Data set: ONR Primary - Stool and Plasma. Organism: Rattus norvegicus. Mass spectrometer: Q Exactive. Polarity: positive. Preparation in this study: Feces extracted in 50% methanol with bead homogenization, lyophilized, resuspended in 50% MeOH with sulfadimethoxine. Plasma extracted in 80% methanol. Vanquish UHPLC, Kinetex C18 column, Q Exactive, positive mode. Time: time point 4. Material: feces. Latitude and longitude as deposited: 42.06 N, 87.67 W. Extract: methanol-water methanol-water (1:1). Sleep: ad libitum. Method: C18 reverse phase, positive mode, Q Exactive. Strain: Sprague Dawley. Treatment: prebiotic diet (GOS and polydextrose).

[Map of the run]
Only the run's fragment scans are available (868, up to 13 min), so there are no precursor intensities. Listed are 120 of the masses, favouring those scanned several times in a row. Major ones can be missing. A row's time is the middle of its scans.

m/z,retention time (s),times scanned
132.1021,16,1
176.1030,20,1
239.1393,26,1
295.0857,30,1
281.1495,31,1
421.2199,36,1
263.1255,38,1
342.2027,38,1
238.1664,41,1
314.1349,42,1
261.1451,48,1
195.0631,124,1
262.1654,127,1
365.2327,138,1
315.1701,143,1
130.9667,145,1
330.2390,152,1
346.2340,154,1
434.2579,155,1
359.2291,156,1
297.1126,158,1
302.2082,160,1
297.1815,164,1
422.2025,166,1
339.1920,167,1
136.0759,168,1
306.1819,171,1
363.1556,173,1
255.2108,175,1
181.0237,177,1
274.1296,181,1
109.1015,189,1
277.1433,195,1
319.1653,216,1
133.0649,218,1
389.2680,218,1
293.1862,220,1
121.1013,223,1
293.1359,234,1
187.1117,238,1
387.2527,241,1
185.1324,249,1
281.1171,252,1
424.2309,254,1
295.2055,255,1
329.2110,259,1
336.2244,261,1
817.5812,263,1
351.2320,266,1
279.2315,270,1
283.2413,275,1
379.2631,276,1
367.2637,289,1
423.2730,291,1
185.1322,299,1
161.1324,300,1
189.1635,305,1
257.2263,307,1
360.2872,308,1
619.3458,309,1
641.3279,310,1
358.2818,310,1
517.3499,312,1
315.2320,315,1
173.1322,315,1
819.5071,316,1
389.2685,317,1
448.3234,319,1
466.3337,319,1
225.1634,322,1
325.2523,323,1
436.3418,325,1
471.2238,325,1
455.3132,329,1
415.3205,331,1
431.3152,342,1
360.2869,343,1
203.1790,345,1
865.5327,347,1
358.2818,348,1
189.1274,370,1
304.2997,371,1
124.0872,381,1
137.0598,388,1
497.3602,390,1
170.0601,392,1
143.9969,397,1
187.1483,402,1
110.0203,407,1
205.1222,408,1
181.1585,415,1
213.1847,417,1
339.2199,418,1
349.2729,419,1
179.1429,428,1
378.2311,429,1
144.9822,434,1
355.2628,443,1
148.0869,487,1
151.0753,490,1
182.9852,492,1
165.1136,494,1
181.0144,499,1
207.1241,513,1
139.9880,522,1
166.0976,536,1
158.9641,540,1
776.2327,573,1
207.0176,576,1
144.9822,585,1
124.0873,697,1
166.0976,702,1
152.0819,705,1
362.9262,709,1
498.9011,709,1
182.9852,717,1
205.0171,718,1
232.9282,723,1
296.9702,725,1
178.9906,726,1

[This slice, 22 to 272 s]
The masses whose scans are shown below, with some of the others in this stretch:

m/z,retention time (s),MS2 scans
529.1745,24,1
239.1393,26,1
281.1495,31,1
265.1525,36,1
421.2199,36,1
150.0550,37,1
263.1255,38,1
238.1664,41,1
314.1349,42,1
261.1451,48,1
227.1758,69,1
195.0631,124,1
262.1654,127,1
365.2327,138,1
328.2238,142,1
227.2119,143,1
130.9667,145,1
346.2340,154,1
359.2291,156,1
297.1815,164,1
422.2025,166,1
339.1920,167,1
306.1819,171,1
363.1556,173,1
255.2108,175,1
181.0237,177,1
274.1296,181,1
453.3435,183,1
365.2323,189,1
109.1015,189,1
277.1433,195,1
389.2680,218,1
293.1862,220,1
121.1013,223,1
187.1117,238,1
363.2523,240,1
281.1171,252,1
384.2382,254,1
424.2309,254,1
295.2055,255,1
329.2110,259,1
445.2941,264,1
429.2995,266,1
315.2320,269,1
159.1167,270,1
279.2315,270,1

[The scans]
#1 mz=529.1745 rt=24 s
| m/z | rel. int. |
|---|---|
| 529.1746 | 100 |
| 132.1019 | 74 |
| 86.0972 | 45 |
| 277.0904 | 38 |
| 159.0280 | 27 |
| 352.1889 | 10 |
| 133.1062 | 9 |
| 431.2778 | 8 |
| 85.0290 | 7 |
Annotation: By mass alone: 86.0972 C5H12N+, 85.0290 C4H5O2+. Often a marker: 86.0972 (leucine or isoleucine immonium); isomers are possible. Formula: undetermined. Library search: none.

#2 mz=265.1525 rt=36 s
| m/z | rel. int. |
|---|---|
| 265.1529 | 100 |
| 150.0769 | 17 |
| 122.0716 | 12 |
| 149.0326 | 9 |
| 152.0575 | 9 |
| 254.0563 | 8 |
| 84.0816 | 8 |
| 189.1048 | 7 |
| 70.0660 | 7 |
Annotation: Tentative composition C12H22N2NaO3+. Another ion of the same compound would help confirm this.
Annotated peaks: 265.1529: C12H22N2NaO3+ (precursor); 149.0326: C5H6N2NaO2+; 84.0816: C5H10N+; 70.0660: C4H8N+

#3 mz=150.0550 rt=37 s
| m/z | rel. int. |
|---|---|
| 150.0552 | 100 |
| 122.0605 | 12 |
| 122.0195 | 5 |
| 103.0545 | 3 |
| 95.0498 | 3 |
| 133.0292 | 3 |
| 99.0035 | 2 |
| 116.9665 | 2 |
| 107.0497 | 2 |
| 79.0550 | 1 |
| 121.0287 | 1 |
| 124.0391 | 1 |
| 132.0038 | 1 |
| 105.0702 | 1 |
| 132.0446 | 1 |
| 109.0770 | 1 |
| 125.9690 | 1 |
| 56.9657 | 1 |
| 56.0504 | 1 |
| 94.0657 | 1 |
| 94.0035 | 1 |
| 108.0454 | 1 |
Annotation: The ion is C8H8NO2+.
Annotated peaks: 150.0552: C8H8NO2+ (precursor); 133.0292: C8H5O2+ (loss of NH3); 132.0446: C8H6NO+ (loss of H2O); 124.0391: C6H6NO2+ (loss of C2H2); 122.0605: C7H8NO+ (loss of CO); 121.0287: C7H5O2+ (loss of CH3N); 108.0454: C6H6NO+ (loss of C2H2O); 107.0497: C7H7O+ (loss of HNCO); 95.0498: C6H7O+ (loss of C2HNO); 94.0657: C6H8N+ (loss of C2O2); 79.0550: C6H7+ (loss of C2HNO2)

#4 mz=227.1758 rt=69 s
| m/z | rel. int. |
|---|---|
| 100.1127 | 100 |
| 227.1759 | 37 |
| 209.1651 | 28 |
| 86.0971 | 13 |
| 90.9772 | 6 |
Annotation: The ion is C12H23N2O2+.
Annotated peaks: 227.1759: C12H23N2O2+ (precursor); 209.1651: C12H21N2O+ (loss of H2O); 100.1127: C6H14N+; 86.0971: C5H12N+

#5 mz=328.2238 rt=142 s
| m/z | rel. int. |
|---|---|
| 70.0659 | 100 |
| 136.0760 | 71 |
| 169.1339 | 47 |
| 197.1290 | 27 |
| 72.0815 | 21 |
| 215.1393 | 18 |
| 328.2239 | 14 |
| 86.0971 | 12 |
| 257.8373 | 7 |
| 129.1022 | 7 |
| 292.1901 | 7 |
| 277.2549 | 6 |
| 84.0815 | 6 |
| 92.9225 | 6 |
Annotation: Likely formula C16H29N3O4 ([M+H]+, ion C16H30N3O4+).
Ranked candidates for C16H29N3O4 [M+H]+: Pro-Val-Ile, CCC(C)C(NC(=O)C(NC(=O)C1CCCN1)C(C)C)C(=O)O, p=0.08; Diprotin B, CC(C)CC(NC(=O)C1CCCN1C(=O)C(N)C(C)C)C(=O)O, p=0.05; something else, p=0.87
Annotated peaks: 328.2239: C16H30N3O4+ (precursor); 215.1393: C10H19N2O3+; 197.1290: C10H17N2O2+; 169.1339: C9H17N2O+; 136.0760: C8H10NO+; 129.1022: C6H13N2O+; 86.0971: C5H12N+; 84.0815: C5H10N+; 72.0815: C4H10N+; 70.0659: C4H8N+

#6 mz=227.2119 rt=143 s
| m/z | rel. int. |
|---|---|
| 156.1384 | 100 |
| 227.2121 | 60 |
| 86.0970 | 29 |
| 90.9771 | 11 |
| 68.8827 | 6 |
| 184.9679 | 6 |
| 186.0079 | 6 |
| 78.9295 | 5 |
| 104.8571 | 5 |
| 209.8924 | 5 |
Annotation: Likely formula C13H26N2O ([M+H]+, ion C13H27N2O+). A better scan would help confirm this.
Annotated peaks: 227.2121: C13H27N2O+ (precursor); 156.1384: C9H18NO+ (loss of C4H9N); 86.0970: C5H12N+

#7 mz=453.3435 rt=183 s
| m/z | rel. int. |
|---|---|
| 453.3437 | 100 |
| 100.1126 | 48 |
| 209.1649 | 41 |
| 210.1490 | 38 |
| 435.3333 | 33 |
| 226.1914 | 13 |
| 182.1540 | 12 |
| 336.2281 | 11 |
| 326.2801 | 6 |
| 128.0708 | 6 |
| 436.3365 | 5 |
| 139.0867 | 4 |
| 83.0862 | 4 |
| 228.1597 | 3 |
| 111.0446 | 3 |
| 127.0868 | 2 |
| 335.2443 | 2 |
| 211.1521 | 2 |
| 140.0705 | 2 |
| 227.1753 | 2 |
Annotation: The ion is C24H45N4O4+. Likely class: Lactams.
Annotated peaks: 453.3437: C24H45N4O4+ (precursor); 435.3333: C24H43N4O3+ (loss of H2O); 336.2281: C18H30N3O3+; 335.2443: C18H31N4O2+; 326.2801: C18H36N3O2+; 228.1597: C12H22NO3+; 227.1753: C12H23N2O2+; 226.1914: C12H24N3O+; 210.1490: C12H20NO2+; 209.1649: C12H21N2O+; 182.1540: C11H20NO+; 140.0705: C7H10NO2+; 139.0867: C7H11N2O+; 128.0708: C6H10NO2+; 127.0868: C6H11N2O+; 111.0446: C6H7O2+; 100.1126: C6H14N+; 83.0862: C6H11+

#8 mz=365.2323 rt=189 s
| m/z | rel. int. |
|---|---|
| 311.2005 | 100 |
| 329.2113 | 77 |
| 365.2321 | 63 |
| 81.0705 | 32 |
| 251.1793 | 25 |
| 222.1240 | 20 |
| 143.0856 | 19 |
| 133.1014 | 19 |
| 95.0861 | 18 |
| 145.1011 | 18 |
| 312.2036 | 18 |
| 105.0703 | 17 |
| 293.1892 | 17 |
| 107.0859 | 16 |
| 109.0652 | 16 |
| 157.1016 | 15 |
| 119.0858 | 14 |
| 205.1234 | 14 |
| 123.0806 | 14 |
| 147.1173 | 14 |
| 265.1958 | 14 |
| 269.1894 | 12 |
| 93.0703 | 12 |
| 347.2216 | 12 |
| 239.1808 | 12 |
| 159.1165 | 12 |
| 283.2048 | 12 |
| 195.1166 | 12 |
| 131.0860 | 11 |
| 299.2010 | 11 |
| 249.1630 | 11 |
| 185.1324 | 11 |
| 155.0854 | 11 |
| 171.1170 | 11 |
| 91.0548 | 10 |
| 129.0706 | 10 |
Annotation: Likely formula C21H32O5 ([M+H]+, ion C21H33O5+).
Ranked candidates for C21H32O5 [M+H]+: 3a,11b,21-Trihydroxy-20-oxo-5b-pregnan-18-al, CC12CCC(O)CC1CCC1C2C(O)CC2(C=O)C(C(=O)CO)CCC12, p=0.27; Tetrahydrocortisone, CC12CCC(O)CC1CCC1C2C(=O)CC2(C)C1CCC2(O)C(=O)CO, p=0.16; Tetrahydroaldosterone, CC12CCC(O)CC1CCC1C2C2CC3(C(O)O2)C(C(=O)CO)CCC13, p=0.05; something else, p=0.52
Annotated peaks: 365.2321: C21H33O5+ (precursor); 347.2216: C21H31O4+ (loss of H2O); 329.2113: C21H29O3+ (loss of 2 H2O); 311.2005: C21H27O2+ (loss of 3 H2O); 299.2010: C20H27O2+; 265.1958: C20H25+; 251.1793: C19H23+; 239.1808: C18H23+; 205.1234: C13H17O2+; 195.1166: C15H15+; 185.1324: C14H17+; 171.1170: C13H15+; 159.1165: C12H15+; 157.1016: C12H13+; 155.0854: C12H11+; 147.1173: C11H15+; 145.1011: C11H13+; 143.0856: C11H11+; 133.1014: C10H13+; 131.0860: C10H11+; 129.0706: C10H9+; 123.0806: C8H11O+; 119.0858: C9H11+; 109.0652: C7H9O+; 107.0859: C8H11+; 105.0703: C8H9+; 95.0861: C7H11+; 93.0703: C7H9+; 91.0548: C7H7+; 81.0705: C6H9+

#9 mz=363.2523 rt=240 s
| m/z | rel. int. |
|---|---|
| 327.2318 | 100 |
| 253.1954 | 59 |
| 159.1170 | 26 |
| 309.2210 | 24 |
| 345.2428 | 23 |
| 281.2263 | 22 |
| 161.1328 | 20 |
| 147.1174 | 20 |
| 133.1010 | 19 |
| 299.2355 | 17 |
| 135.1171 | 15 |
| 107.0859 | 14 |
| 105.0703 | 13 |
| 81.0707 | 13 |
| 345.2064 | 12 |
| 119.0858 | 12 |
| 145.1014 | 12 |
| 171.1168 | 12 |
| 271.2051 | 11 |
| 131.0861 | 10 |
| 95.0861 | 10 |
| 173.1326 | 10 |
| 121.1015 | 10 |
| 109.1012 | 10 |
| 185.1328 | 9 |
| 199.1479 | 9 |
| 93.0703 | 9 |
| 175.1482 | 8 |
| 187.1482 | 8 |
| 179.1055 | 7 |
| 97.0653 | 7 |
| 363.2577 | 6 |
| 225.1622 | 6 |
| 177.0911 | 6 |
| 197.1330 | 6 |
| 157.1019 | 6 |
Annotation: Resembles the [M+H-H2O]+ spectrum of Muricholic acid (CC(CCC(=O)O)C1CCC2C3C(O)C(O)C4CC(O)CCC4(C)C3CCC12C, m/z 391.2843); the precursor differs by -C2H4. 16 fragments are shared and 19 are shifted. Ion formula C22H35O4+. The link is tentative.
Annotated peaks: 363.2577: C22H35O4+ (precursor); 345.2428: C22H33O3+ (loss of H2O); 327.2318: C22H31O2+ (loss of 2 H2O); 309.2210: C22H29O+ (loss of 3 H2O); 281.2263: C21H29+; 199.1479: C15H19+; 197.1330: C15H17+; 187.1482: C14H19+; 185.1328: C14H17+; 175.1482: C13H19+; 173.1326: C13H17+; 171.1168: C13H15+; 161.1328: C12H17+; 159.1170: C12H15+; 157.1019: C12H13+; 147.1174: C11H15+; 145.1014: C11H13+; 135.1171: C10H15+; 133.1010: C10H13+; 131.0861: C10H11+; 121.1015: C9H13+; 119.0858: C9H11+; 109.1012: C8H13+; 107.0859: C8H11+; 105.0703: C8H9+; 95.0861: C7H11+; 93.0703: C7H9+; 81.0707: C6H9+

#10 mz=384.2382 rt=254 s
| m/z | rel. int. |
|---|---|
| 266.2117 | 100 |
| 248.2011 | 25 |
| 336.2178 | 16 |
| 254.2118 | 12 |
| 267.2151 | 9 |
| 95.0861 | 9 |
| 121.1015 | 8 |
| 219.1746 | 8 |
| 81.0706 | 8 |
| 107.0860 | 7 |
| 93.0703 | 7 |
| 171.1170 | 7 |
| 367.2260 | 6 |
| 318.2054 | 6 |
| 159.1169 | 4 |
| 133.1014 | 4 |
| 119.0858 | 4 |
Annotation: Tentative composition C20H34NO6+.
Annotated peaks: 336.2178: C19H30NO4+ (loss of CH4O2); 266.2117: C16H28NO2+; 254.2118: C15H28NO2+; 248.2011: C16H26NO+; 219.1746: C15H23O+; 171.1170: C13H15+; 159.1169: C12H15+; 133.1014: C10H13+; 121.1015: C9H13+; 119.0858: C9H11+; 107.0860: C8H11+; 95.0861: C7H11+; 93.0703: C7H9+; 81.0706: C6H9+

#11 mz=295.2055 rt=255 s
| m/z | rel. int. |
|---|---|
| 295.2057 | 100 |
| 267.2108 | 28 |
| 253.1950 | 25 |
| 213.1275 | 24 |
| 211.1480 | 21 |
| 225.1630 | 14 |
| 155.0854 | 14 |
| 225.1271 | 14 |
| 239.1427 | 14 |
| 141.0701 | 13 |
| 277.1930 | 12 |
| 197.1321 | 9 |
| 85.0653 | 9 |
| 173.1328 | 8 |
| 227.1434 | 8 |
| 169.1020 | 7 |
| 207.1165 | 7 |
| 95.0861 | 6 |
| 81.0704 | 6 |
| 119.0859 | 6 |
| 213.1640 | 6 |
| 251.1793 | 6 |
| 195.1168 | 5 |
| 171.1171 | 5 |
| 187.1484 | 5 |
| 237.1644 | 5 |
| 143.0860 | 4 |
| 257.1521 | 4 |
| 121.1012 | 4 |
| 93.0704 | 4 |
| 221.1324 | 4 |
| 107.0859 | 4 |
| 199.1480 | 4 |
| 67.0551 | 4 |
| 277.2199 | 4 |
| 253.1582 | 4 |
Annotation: The ion is C21H27O+.
Annotated peaks: 295.2057: C21H27O+ (precursor); 267.2108: C20H27+ (loss of CO); 253.1950: C19H25+ (loss of C2H2O); 253.1582: C18H21O+ (loss of C3H6); 251.1793: C19H23+ (loss of C2H4O); 239.1427: C17H19O+ (loss of C4H8); 237.1644: C18H21+ (loss of C3H6O); 227.1434: C16H19O+ (loss of C5H8); 225.1271: C16H17O+ (loss of C5H10); 221.1324: C17H17+ (loss of C4H10O); 213.1640: C16H21+ (loss of C5H6O); 213.1275: C15H17O+ (loss of C6H10); 211.1480: C16H19+ (loss of C5H8O); 207.1165: C16H15+ (loss of C5H12O); 199.1480: C15H19+ (loss of C6H8O); 197.1321: C15H17+ (loss of C6H10O); 195.1168: C15H15+; 187.1484: C14H19+; 173.1328: C13H17+; 171.1171: C13H15+; 169.1020: C13H13+; 155.0854: C12H11+; 143.0860: C11H11+; 141.0701: C11H9+; 121.1012: C9H13+; 119.0859: C9H11+; 107.0859: C8H11+; 95.0861: C7H11+; 93.0704: C7H9+; 85.0653: C5H9O+; 81.0704: C6H9+; 67.0551: C5H7+

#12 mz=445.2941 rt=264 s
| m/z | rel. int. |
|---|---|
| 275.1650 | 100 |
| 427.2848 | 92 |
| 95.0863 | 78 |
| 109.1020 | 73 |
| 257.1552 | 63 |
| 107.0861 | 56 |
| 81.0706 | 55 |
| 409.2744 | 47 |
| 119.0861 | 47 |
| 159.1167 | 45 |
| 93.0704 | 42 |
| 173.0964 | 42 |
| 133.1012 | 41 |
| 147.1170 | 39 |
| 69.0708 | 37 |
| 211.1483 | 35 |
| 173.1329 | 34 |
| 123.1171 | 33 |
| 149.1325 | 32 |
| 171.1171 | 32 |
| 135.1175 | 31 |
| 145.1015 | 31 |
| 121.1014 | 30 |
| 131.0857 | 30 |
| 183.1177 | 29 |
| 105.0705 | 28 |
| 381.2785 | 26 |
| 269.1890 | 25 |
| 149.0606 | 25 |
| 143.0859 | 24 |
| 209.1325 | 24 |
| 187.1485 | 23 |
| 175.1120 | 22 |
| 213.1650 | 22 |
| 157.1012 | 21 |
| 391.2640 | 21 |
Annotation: Level 3: related to the [M+H]+ ion of 9-acetyl-17-hydroxy-10,14-dimethyl-20-oxahexacyclo[11.9.0.0<2,10>.0<4,9>.0<14, 19>.0<19,21>]docosane, CC(=O)C12CCCCC1CC1C3CC4OC45CC(O)CCC5(C)C3CCC12C, with +C2H2O2 (+58.0055 Da). (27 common, 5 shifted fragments) So [M+H]+ of C27H40O5. Treat the relationship as a lead only.
Annotated peaks: 427.2848: C27H39O4+ (loss of H2O); 409.2744: C27H37O3+ (loss of 2 H2O); 391.2640: C27H35O2+ (loss of 3 H2O); 257.1552: C17H21O2+; 213.1650: C16H21+; 211.1483: C16H19+; 187.1485: C14H19+; 183.1177: C14H15+; 175.1120: C12H15O+; 173.1329: C13H17+; 171.1171: C13H15+; 159.1167: C12H15+; 157.1012: C12H13+; 149.1325: C11H17+; 149.0606: C9H9O2+; 147.1170: C11H15+; 145.1015: C11H13+; 143.0859: C11H11+; 135.1175: C10H15+; 133.1012: C10H13+; 131.0857: C10H11+; 121.1014: C9H13+; 119.0861: C9H11+; 109.1020: C8H13+; 107.0861: C8H11+; 105.0705: C8H9+; 95.0863: C7H11+; 93.0704: C7H9+; 81.0706: C6H9+

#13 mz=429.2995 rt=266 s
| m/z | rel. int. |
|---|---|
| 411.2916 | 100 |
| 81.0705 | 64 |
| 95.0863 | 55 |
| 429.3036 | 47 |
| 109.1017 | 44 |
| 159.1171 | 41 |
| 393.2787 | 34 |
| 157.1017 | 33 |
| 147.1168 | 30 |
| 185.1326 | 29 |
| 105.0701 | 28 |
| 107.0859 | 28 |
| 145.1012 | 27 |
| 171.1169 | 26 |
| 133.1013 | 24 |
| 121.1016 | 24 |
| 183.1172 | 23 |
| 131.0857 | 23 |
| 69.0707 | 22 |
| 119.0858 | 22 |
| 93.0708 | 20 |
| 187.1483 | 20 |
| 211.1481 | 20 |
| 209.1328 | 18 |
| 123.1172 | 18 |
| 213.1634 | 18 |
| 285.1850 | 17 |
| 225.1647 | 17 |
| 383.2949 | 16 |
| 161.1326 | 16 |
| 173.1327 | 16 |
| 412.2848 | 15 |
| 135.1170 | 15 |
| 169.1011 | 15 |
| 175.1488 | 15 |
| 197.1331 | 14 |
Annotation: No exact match. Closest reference: 9-acetyl-17-hydroxy-10,14-dimethyl-20-oxahexacyclo[11.9.0.0<2,10>.0<4,9>.0<14, 19>.0<19,21>]docosane, CC(=O)C12CCCCC1CC1C3CC4OC45CC(O)CCC5(C)C3CCC12C ([M+H]+ 387.2894), shifted by +42.0106 (+C2H2O). 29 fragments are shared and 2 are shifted. Ion C27H41O4+, neutral C27H40O4. Treat the relationship as a lead only.
Annotated peaks: 429.3036: C27H41O4+ (precursor); 411.2916: C27H39O3+ (loss of H2O); 393.2787: C27H37O2+ (loss of 2 H2O); 225.1647: C17H21+; 213.1634: C16H21+; 211.1481: C16H19+; 197.1331: C15H17+; 187.1483: C14H19+; 185.1326: C14H17+; 183.1172: C14H15+; 175.1488: C13H19+; 173.1327: C13H17+; 171.1169: C13H15+; 161.1326: C12H17+; 159.1171: C12H15+; 157.1017: C12H13+; 147.1168: C11H15+; 145.1012: C11H13+; 135.1170: C10H15+; 133.1013: C10H13+; 131.0857: C10H11+; 121.1016: C9H13+; 119.0858: C9H11+; 109.1017: C8H13+; 107.0859: C8H11+; 105.0701: C8H9+; 95.0863: C7H11+; 93.0708: C7H9+; 81.0705: C6H9+

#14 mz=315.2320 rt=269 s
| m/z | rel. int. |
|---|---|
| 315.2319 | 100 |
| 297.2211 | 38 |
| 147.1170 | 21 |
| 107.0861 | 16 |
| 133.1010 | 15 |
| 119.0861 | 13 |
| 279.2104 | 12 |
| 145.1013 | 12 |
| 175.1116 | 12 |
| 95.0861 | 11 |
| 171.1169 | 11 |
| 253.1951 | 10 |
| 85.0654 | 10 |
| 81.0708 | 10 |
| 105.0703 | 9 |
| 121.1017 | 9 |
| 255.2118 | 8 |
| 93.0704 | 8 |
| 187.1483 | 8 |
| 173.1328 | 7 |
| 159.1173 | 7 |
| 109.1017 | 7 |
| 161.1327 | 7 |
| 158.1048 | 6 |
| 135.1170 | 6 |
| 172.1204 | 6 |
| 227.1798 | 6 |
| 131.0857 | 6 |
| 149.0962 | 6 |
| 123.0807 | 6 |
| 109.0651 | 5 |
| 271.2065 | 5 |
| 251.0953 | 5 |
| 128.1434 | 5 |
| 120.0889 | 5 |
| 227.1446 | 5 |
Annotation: The ion is C21H31O2+.
Ranked candidates: 16-Dehydropregnenolone, CC(=O)C1=CCC2C3CC=C4CC(O)CCC4(C)C3CCC12C as [M+H]+, p=0.10; 5beta-dihydrodeoxycorticosterone, CC12CCC(=O)CC1CCC1C2CCC2(C)C(C(=O)CO)CCC12 as [M+H-H2O]+, p=0.05; something else, p=0.85
Annotated peaks: 315.2319: C21H31O2+ (precursor); 297.2211: C21H29O+ (loss of H2O); 279.2104: C21H27+ (loss of 2 H2O); 271.2065: C19H27O+ (loss of C2H4O); 255.2118: C19H27+ (loss of C2H4O2); 253.1951: C19H25+ (loss of C2H6O2); 227.1798: C17H23+ (loss of C4H8O2); 187.1483: C14H19+; 175.1116: C12H15O+; 173.1328: C13H17+; 171.1169: C13H15+; 161.1327: C12H17+; 159.1173: C12H15+; 149.0962: C10H13O+; 147.1170: C11H15+; 145.1013: C11H13+; 135.1170: C10H15+; 133.1010: C10H13+; 131.0857: C10H11+; 123.0807: C8H11O+; 121.1017: C9H13+; 119.0861: C9H11+; 109.1017: C8H13+; 109.0651: C7H9O+; 107.0861: C8H11+; 105.0703: C8H9+; 95.0861: C7H11+; 93.0704: C7H9+; 85.0654: C5H9O+; 81.0708: C6H9+

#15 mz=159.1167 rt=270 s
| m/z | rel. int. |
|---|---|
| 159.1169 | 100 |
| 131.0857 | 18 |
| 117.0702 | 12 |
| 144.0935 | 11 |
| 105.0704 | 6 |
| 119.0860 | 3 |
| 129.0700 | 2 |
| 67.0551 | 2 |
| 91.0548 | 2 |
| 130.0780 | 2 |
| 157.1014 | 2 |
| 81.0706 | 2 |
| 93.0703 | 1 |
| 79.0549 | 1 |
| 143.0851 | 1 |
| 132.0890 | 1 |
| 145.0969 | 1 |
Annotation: The ion is C12H15+. May be an in-source fragment.
Annotated peaks: 159.1169: C12H15+ (precursor); 144.0935: C11H12+•; 143.0851: C11H11+ (loss of CH4); 131.0857: C10H11+ (loss of C2H4); 130.0780: C10H10+•; 129.0700: C10H9+ (loss of C2H6); 119.0860: C9H11+ (loss of C3H4); 117.0702: C9H9+ (loss of C3H6); 105.0704: C8H9+ (loss of C4H6); 93.0703: C7H9+ (loss of C5H6); 91.0548: C7H7+ (loss of C5H8); 81.0706: C6H9+ (loss of C6H6); 79.0549: C6H7+ (loss of C6H8); 67.0551: C5H7+ (loss of C7H8)

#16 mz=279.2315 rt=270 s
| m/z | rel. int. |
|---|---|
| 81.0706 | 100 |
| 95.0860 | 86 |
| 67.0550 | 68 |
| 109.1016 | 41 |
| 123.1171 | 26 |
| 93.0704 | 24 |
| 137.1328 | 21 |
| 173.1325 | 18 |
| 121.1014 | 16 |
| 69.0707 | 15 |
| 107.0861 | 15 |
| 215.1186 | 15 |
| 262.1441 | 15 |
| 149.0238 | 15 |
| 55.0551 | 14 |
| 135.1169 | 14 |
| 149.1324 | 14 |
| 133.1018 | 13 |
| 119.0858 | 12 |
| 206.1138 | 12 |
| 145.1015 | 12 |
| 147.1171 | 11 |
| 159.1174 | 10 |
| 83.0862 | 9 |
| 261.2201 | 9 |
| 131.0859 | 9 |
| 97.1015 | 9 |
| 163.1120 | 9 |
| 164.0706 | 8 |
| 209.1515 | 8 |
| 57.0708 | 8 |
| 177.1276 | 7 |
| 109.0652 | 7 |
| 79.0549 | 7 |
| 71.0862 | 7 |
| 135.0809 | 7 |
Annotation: Ranked ion formulas (unconfirmed): C18H31O2+ 0.91. Under C18H31O2+: fragments: 177.1276 C12H17O+, 163.1120 C11H15O+, 149.1324 C11H17+, 147.1171 C11H15+, 145.1015 C11H13+, 137.1328 C10H17+, 135.1169 C10H15+, 135.0809 C9H11O+, 133.1018 C10H13+, 131.0859 C10H11+, 123.1171 C9H15+, 121.1014 C9H13+, 119.0858 C9H11+, 109.1016 C8H13+, 109.0652 C7H9O+, 107.0861 C8H11+, 97.1015 C7H13+, 95.0860 C7H11+, 93.0704 C7H9+, 83.0862 C6H11+, 81.0706 C6H9+, 79.0549 C6H7+, 71.0862 C5H11+, 69.0707 C5H9+, 67.0550 C5H7+, 57.0708 C4H9+, 55.0551 C4H7+. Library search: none.

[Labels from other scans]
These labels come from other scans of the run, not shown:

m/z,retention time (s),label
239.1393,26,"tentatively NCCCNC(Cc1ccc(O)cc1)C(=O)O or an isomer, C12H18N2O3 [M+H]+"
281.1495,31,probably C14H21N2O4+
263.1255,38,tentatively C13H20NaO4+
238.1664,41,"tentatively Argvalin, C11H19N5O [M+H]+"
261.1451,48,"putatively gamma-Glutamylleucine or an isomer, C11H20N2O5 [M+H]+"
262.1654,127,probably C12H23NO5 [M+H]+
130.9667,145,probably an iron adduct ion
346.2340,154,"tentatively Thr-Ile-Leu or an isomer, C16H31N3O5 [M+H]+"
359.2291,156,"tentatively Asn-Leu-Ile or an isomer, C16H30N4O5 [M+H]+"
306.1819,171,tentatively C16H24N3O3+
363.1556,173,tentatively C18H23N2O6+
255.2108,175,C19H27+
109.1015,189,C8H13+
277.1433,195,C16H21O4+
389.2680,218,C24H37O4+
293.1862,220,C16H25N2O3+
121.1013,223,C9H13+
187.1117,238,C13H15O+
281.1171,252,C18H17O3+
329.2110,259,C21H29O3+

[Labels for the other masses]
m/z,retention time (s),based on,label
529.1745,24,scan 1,unknown
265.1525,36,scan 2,tentatively C12H22N2NaO3+
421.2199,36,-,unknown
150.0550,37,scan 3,C8H8NO2+
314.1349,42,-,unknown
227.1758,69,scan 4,C12H23N2O2+
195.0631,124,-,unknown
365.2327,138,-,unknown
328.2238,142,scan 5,probably C16H29N3O4 [M+H]+
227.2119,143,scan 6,probably C13H26N2O [M+H]+
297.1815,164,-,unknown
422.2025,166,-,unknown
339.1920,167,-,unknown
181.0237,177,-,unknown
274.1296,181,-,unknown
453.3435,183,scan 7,C24H45N4O4+
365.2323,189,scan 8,probably C21H32O5 [M+H]+
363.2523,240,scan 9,C22H35O4+
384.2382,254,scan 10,tentatively C20H34NO6+
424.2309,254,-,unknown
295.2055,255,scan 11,C21H27O+
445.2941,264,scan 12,probably C27H40O5 [M+H]+
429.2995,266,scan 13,probably C27H40O4 [M+H]+
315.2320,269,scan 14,C21H31O2+
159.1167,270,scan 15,C12H15+
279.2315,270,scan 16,unknown